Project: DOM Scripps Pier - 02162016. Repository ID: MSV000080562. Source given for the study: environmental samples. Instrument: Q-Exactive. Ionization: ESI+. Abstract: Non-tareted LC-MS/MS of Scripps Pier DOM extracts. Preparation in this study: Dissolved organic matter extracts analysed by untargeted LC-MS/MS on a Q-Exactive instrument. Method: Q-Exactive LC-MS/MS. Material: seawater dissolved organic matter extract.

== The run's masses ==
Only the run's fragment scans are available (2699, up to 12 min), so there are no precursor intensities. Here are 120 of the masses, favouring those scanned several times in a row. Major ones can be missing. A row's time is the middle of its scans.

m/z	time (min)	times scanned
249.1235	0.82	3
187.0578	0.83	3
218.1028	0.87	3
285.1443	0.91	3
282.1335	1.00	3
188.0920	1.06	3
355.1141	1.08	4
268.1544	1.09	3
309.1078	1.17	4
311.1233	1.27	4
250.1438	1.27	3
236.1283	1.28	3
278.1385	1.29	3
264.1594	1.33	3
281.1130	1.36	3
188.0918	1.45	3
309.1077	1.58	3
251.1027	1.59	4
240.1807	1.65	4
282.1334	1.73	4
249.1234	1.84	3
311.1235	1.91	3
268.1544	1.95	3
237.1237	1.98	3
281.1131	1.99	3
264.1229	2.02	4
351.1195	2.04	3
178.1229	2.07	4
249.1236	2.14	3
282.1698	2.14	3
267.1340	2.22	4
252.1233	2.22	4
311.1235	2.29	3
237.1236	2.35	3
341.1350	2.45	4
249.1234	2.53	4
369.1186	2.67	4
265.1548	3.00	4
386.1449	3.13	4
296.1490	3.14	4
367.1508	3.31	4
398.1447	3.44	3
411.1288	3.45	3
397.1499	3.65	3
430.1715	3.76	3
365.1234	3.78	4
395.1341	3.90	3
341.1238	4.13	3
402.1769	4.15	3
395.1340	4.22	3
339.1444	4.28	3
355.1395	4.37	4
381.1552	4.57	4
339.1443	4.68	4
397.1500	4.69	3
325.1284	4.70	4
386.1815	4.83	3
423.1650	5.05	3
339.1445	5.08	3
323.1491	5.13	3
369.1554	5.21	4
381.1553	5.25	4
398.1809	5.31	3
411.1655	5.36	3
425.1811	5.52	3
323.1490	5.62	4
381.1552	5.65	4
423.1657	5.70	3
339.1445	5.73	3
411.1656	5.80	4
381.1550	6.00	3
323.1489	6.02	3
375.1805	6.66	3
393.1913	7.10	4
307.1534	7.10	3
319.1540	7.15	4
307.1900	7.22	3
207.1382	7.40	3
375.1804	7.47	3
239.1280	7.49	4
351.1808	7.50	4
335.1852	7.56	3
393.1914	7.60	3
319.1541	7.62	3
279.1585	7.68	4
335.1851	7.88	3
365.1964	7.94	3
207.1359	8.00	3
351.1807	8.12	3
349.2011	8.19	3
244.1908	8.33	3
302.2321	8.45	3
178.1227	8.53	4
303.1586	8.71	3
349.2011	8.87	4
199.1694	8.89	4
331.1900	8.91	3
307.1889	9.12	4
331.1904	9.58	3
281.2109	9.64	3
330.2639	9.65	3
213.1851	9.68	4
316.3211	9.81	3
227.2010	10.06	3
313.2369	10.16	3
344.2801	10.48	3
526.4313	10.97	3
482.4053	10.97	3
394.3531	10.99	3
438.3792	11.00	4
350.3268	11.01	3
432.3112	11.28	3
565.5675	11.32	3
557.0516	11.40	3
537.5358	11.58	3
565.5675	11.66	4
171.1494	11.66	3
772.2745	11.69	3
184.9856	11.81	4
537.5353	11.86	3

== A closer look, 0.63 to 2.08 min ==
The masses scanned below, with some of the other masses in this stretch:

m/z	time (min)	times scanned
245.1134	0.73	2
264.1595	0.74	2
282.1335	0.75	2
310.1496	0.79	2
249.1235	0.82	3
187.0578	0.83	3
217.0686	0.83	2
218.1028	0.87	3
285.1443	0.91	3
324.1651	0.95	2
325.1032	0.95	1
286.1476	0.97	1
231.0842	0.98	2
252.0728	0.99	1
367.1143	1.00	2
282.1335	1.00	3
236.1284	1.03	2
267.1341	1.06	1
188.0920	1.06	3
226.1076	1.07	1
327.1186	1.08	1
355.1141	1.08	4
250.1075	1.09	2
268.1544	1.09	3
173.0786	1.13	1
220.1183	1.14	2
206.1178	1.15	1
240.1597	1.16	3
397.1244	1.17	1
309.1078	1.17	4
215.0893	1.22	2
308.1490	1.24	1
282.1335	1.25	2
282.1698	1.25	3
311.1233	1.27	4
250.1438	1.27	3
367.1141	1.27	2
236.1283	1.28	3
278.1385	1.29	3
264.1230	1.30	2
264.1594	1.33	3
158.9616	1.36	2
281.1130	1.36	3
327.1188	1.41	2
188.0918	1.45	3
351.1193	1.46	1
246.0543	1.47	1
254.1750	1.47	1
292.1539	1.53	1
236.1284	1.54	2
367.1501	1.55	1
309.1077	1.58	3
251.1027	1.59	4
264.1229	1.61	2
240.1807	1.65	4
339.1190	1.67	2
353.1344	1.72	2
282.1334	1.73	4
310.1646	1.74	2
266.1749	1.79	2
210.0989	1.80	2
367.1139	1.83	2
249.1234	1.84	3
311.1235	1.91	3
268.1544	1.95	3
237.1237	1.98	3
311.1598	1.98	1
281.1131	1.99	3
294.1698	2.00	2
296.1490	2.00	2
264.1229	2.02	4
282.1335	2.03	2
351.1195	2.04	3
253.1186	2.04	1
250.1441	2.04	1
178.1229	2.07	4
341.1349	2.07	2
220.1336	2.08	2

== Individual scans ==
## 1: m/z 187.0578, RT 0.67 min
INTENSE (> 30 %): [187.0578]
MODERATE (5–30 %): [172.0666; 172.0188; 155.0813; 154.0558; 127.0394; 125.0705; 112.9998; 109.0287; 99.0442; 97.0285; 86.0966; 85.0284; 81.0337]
No confident formula. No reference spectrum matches.

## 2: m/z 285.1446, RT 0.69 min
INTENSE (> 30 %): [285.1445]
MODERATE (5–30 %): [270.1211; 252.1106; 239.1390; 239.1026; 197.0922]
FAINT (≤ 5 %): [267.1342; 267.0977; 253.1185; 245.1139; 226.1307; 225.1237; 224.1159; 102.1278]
Likely Palythene, CC=CNC1=C(OC)C(=NCC(=O)O)CC(O)(CO)C1 (C13H20N2O5, [M+H]+). (p = 0.75).
Peak assignments: 285.1445 C13H21N2O5+ (precursor); 270.1211 C12H18N2O5+•; 267.1342 C13H19N2O4+ (H2O lost); 253.1185 C12H17N2O4+ (CH4O lost); 252.1106 C12H16N2O4+•; 245.1139 C10H17N2O5+ (C3H4 lost); 239.1390 C12H19N2O3+ (CH2O2 lost); 239.1026 C11H15N2O4+ (C2H6O lost); 226.1307 C11H18N2O3+•; 225.1237 C11H17N2O3+ (*N=C1CC(O)(CO)CC(NC=CC)=C1OC); 224.1159 C11H16N2O3+•; 197.0922 C9H13N2O3+ (C4H8O2 lost); 102.1278 C6H16N+
Candidates for C13H20N2O5 [M+H]+, with the chance of each: Palythene, CC=CNC1=C(OC)C(=NCC(=O)O)CC(O)(CO)C1 0.75; other 0.25

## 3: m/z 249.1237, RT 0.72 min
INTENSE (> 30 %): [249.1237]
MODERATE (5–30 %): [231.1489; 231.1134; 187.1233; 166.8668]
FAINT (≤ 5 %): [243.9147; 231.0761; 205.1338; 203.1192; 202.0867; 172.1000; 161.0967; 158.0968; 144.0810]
Best ion formula, uncertain: C13H17N2O3+. (p = 0.55).
Peak assignments: 249.1237 C13H17N2O3+ (precursor); 231.1134 C13H15N2O2+ (H2O lost); 205.1338 C12H17N2O+ (CO2 lost); 203.1192 C12H15N2O+ (CH2O2 lost); 202.0867 C12H12NO2+ (CH5NO lost); 187.1233 C12H15N2+ (CH2O3 lost); 161.0967 C11H13O+ (C2H4N2O2 lost); 158.0968 C11H12N+ (C2H5NO3 lost); 144.0810 C10H10N+

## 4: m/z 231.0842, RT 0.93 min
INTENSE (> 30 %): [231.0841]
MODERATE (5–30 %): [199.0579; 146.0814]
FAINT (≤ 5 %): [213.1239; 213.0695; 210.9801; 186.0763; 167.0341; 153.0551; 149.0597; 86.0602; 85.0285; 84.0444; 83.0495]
Likely formula C8H16O6 ([M+Na]+, ion C8H16NaO6+). (p = 0.71).
Peak assignments: 231.0841 C8H16NaO6+ (precursor); 199.0579 C7H12NaO5+ (CH4O lost); 153.0551 C8H9O3+; 85.0285 C4H5O2+; 83.0495 C5H7O+

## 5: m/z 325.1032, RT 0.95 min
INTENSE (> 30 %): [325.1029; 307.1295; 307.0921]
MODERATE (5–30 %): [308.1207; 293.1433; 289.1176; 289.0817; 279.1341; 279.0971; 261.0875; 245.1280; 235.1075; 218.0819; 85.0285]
Likely formula C14H16N2O7 ([M+H]+, ion C14H17N2O7+). (p = 0.82).
Peak assignments: 325.1029 C14H17N2O7+ (precursor); 307.0921 C14H15N2O6+ (H2O lost); 289.0817 C14H13N2O5+ (2 H2O lost); 279.0971 C13H15N2O5+ (CH2O2 lost); 261.0875 C13H13N2O4+ (CH2O2 + H2O lost); 235.1075 C12H15N2O3+ (C2H2O4 lost); 218.0819 C12H12NO3+; 85.0285 C4H5O2+

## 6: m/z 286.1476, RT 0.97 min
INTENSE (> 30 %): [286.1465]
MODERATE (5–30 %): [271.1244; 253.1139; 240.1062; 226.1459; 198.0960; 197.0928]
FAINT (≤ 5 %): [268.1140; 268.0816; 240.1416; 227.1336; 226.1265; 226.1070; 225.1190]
Composition C13H21N2O5+; not identified further. What was isolated is the M+1 isotope of that ion.

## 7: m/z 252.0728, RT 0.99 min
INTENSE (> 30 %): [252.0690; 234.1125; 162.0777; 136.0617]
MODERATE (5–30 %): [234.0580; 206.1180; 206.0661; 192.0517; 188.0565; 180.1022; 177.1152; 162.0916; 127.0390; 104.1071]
Composition C9H10N5O4+; not identified further. A better scan would help confirm this.

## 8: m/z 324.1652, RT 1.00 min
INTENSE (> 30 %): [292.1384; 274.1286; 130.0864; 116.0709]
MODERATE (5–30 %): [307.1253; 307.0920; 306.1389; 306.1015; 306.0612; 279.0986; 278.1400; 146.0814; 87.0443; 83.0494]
Likely formula C13H25NO8 ([M+H]+, ion C13H26NO8+).

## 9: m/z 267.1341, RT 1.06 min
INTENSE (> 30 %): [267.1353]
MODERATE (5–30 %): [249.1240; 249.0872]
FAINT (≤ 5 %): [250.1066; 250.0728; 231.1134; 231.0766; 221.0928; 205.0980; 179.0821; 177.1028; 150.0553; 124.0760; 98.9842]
Best ion formula, uncertain: C13H19N2O4+. (p = 0.80).
Peak assignments: 267.1353 C13H19N2O4+ (precursor); 249.1240 C13H17N2O3+ (H2O lost); 231.1134 C13H15N2O2+ (2 H2O lost); 221.0928 C11H13N2O3+ (C2H6O lost); 205.0980 C11H13N2O2+ (C2H6O2 lost); 179.0821 C9H11N2O2+ (C4H8O2 lost); 177.1028 C10H13N2O+ (C3H6O3 lost); 150.0553 C8H8NO2+; 124.0760 C7H10NO+

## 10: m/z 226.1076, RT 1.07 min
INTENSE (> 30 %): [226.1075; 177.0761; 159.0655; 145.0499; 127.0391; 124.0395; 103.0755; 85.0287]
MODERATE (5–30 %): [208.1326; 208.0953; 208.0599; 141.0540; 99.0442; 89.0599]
By mass alone: 159.0655 C7H11O4+, 145.0499 C6H9O4+, 127.0391 C6H7O3+, 124.0395 C6H6NO2+, 103.0755 C5H11O2+, 99.0442 C5H7O2+, 89.0599 C4H9O2+, 85.0287 C4H5O2+. No confident formula. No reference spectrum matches.

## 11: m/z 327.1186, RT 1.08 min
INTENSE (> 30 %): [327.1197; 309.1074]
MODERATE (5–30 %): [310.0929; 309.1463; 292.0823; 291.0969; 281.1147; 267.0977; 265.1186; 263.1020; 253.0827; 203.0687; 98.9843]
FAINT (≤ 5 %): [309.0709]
Composition C14H19N2O7+; not identified further.

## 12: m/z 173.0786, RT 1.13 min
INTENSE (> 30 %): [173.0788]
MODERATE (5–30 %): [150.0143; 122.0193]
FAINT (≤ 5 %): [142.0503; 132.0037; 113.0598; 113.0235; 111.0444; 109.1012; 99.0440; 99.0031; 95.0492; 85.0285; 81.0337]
Best ion formula, uncertain: C6H14NaO4+.

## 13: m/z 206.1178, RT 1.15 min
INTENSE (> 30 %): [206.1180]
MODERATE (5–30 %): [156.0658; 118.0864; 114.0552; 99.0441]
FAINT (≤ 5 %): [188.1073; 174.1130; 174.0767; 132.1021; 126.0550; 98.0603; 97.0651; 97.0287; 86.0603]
Best ion formula, uncertain: C12H16NO2+. (p = 0.81).
Peak assignments: 206.1180 C12H16NO2+ (precursor); 188.1073 C12H14NO+ (H2O lost); 126.0550 C6H8NO2+ (C6H8 lost); 118.0864 C5H12NO2+ (C7H4 lost); 114.0552 C5H8NO2+ (C7H8 lost); 99.0441 C5H7O2+; 98.0603 C5H8NO+; 97.0651 C6H9O+; 97.0287 C5H5O2+; 86.0603 C4H8NO+

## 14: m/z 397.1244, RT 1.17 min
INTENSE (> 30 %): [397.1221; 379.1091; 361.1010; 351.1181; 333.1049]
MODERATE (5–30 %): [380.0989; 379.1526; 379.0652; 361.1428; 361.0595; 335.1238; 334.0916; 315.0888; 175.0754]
Mass differences fit NH3 to 380.0989, CH2O2 to 351.1181. No confident formula. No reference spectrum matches.

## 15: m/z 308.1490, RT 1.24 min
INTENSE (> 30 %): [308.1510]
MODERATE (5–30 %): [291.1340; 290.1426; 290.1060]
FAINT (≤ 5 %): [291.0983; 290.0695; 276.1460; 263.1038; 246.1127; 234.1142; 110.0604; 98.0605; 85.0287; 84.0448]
By mass alone: 110.0604 C6H8NO+, 98.0605 C5H8NO+, 85.0287 C4H5O2+, 84.0448 C4H6NO+. No confident formula. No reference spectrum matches.

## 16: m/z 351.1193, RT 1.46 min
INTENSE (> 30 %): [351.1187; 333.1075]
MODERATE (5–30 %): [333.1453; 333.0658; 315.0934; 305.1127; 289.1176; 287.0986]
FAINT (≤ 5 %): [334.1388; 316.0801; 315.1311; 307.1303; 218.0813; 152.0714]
Best ion formula, uncertain: C16H19N2O7+. (p = 0.80).
Peak assignments: 351.1187 C16H19N2O7+ (precursor); 333.1075 C16H17N2O6+ (H2O lost); 307.1303 C15H19N2O5+ (CO2 lost); 305.1127 C15H17N2O5+ (CH2O2 lost); 218.0813 C12H12NO3+; 152.0714 C8H10NO2+

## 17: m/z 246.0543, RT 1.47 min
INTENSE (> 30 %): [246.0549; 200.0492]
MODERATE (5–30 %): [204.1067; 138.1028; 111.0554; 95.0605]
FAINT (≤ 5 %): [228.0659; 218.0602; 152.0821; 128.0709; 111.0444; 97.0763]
Best ion formula, uncertain: C8H12N3O4S+. A better scan would help confirm this. (p = 0.85).
Peak assignments: 246.0549 C8H12N3O4S+ (precursor); 218.0602 C7H12N3O3S+ (CO lost); 200.0492 C7H10N3O2S+ (CH2O2 lost); 152.0821 C7H10N3O+ (CH2O3S lost); 138.1028 C7H12N3+; 128.0709 C6H10NO2+; 111.0554 C5H7N2O+; 111.0444 C6H7O2+; 97.0763 C5H9N2+; 95.0605 C5H7N2+

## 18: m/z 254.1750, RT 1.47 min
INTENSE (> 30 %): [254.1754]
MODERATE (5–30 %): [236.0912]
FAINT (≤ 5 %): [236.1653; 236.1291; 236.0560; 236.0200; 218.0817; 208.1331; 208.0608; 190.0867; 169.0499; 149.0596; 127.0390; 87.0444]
Best ion formula, uncertain: C14H24NO3+. The call may need more than this one scan.

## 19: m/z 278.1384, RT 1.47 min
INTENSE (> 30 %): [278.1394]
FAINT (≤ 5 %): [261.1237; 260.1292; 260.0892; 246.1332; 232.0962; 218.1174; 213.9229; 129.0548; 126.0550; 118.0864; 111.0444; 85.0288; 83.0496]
Best ion formula, uncertain: C15H20NO4+. (p = 0.57).
Peak assignments: 278.1394 C15H20NO4+ (precursor); 260.1292 C15H18NO3+ (H2O lost); 218.1174 C13H16NO2+ (C2H4O2 lost); 129.0548 C6H9O3+; 126.0550 C6H8NO2+; 118.0864 C5H12NO2+; 111.0444 C6H7O2+; 85.0288 C4H5O2+; 83.0496 C5H7O+

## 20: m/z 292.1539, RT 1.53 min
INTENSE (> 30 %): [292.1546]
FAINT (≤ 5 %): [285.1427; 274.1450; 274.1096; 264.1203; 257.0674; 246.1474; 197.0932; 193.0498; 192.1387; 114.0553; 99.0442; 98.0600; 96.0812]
Best ion formula, uncertain: C16H22NO4+. (p = 0.68).
Peak assignments: 292.1546 C16H22NO4+ (precursor); 274.1450 C16H20NO3+ (H2O lost); 193.0498 C10H9O4+ (C6H13N lost); 192.1387 C12H18NO+; 114.0553 C5H8NO2+; 99.0442 C5H7O2+; 98.0600 C5H8NO+; 96.0812 C6H10N+

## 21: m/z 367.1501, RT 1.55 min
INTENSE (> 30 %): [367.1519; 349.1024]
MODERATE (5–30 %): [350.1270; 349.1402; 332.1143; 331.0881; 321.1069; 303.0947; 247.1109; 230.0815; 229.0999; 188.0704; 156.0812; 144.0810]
Composition C17H23N2O7+; not identified further.

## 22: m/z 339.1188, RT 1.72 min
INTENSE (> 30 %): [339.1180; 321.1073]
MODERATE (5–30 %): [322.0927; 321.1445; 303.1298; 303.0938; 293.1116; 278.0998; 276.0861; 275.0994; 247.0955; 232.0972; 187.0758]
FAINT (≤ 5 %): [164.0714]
Likely formula C15H18N2O7 ([M+H]+, ion C15H19N2O7+).

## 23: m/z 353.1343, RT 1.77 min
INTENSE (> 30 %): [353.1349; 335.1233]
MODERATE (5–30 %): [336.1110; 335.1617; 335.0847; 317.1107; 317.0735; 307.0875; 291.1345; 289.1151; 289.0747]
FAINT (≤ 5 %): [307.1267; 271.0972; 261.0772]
Best ion formula, uncertain: C16H21N2O7+.

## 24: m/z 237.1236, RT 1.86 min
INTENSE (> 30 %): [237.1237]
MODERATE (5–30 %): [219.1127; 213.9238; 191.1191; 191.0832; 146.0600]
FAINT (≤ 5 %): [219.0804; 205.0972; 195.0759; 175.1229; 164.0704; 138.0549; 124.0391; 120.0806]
Likely formula C12H16N2O3 ([M+H]+, ion C12H17N2O3+). (p = 0.83).
Peak assignments: 237.1237 C12H17N2O3+ (precursor); 219.1127 C12H15N2O2+ (H2O lost); 205.0972 C11H13N2O2+ (CH4O lost); 195.0759 C9H11N2O3+ (C3H6 lost); 191.1191 C11H15N2O+ (CH2O2 lost); 175.1229 C11H15N2+ (CH2O3 lost); 164.0704 C9H10NO2+ (C3H7NO lost); 146.0600 C9H8NO+ (C3H9NO2 lost); 138.0549 C7H8NO2+ (C5H9NO lost); 124.0391 C6H6NO2+; 120.0806 C8H10N+

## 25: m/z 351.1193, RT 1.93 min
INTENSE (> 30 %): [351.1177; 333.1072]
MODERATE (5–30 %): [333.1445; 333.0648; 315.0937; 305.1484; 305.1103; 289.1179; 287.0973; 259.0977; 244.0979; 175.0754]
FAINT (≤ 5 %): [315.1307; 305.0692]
Best ion formula, uncertain: C16H19N2O7+. Another ion of the same compound would help confirm this.

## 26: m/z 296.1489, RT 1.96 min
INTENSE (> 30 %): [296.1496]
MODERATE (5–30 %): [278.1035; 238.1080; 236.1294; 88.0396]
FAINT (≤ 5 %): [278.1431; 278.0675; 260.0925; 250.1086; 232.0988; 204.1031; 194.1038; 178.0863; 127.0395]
Composition C15H22NO5+; not identified further. (p = 0.99).
Peak assignments: 296.1496 C15H22NO5+ (precursor); 250.1086 C13H16NO4+ (C2H6O lost); 238.1080 C12H16NO4+ (C3H6O lost); 236.1294 C13H18NO3+ (C2H4O2 lost); 204.1031 C12H14NO2+ (C3H8O3 lost); 178.0863 C10H12NO2+; 127.0395 C6H7O3+; 88.0396 C3H6NO2+

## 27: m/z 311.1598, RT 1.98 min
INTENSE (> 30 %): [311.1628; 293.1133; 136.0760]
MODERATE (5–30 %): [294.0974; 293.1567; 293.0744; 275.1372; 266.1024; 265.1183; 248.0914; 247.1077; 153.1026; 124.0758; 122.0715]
Mass differences fit C2H7N to 266.1024, C2H6O to 265.1183. By mass alone: 153.1026 C8H13N2O+, 136.0760 C8H10NO+, 124.0758 C7H10NO+, 122.0715 C6H8N3+. No confident formula. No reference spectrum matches.

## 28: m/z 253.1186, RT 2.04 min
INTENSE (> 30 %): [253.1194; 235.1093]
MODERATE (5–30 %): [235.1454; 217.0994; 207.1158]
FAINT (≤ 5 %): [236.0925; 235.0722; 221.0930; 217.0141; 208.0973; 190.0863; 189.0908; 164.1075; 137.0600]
Likely formula C12H16N2O4 ([M+H]+, ion C12H17N2O4+).

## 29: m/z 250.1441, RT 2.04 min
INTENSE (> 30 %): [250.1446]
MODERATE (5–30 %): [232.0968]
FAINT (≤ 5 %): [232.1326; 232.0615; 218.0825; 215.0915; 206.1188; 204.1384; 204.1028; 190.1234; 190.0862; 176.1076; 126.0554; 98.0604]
Composition C14H20NO3+; not identified further. (p = 1.00).
Peak assignments: 250.1446 C14H20NO3+ (precursor); 232.1326 C14H18NO2+ (H2O lost); 206.1188 C12H16NO2+ (C2H4O lost); 204.1384 C13H18NO+ (CH2O2 lost); 204.1028 C12H14NO2+ (C2H6O lost); 190.1234 C12H16NO+ (C2H4O2 lost); 190.0862 C11H12NO2+ (C3H8O lost); 176.1076 C11H14NO+ (C3H6O2 lost); 126.0554 C6H8NO2+; 98.0604 C5H8NO+

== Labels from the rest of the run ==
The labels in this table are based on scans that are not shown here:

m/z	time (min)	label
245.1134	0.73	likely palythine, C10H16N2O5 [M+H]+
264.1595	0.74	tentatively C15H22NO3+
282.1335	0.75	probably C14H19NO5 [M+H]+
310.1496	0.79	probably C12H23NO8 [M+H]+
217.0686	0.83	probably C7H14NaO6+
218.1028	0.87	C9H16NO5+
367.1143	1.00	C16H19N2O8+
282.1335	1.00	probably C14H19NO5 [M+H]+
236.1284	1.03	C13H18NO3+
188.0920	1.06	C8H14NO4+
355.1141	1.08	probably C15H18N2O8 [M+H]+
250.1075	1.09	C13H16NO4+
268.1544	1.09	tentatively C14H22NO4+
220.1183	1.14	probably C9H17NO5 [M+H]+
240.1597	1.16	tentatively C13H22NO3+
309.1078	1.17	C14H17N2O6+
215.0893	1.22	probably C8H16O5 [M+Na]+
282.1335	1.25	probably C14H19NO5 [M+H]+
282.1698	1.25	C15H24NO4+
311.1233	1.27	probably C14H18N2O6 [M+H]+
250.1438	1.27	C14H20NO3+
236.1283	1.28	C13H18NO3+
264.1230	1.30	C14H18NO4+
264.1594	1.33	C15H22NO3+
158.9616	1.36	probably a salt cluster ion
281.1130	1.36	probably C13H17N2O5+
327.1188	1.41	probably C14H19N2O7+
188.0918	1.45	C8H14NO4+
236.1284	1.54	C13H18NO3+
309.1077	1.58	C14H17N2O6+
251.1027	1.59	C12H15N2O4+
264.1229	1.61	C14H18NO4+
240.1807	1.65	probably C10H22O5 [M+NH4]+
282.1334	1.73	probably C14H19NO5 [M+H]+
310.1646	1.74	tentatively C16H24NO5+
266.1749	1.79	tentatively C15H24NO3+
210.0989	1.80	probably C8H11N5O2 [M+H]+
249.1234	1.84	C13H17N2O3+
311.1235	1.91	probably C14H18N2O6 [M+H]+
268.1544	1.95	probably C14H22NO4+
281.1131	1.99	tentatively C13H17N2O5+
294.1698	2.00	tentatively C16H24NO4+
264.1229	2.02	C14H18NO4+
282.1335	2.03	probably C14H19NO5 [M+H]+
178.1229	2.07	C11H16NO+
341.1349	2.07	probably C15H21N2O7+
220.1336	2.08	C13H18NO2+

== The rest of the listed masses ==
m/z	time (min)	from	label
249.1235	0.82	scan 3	tentatively C13H17N2O3+
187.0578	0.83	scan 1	unlabelled
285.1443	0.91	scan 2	likely Palythene, C13H20N2O5 [M+H]+
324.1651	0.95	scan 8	probably C13H25NO8 [M+H]+
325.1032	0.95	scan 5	probably C14H16N2O7 [M+H]+
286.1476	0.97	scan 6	perhaps an isotope peak of C13H21N2O5+
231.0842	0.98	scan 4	probably C8H16O6 [M+Na]+
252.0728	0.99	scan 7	probably C9H10N5O4+
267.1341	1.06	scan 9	tentatively C13H19N2O4+
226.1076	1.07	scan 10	unlabelled
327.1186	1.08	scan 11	probably C14H19N2O7+
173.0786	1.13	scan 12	tentatively C6H14NaO4+
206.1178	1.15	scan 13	tentatively C12H16NO2+
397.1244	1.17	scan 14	unlabelled
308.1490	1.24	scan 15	unlabelled
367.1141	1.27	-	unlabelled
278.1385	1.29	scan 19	tentatively C15H20NO4+
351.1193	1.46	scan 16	tentatively C16H19N2O7+
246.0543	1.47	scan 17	tentatively C8H12N3O4S+
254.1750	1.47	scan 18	tentatively C14H24NO3+
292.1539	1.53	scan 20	tentatively C16H22NO4+
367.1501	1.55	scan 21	probably C17H23N2O7+
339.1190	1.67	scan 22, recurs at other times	probably C15H18N2O7 [M+H]+ (perhaps background, or a peak's tail)
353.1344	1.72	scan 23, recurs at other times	tentatively C16H21N2O7+ (perhaps background, or a peak's tail)
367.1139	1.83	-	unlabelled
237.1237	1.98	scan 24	probably C12H16N2O3 [M+H]+
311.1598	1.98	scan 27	unlabelled
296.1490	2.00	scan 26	C15H22NO5+
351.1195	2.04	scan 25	tentatively C16H19N2O7+
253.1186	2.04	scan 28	probably C12H16N2O4 [M+H]+
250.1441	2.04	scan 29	C14H20NO3+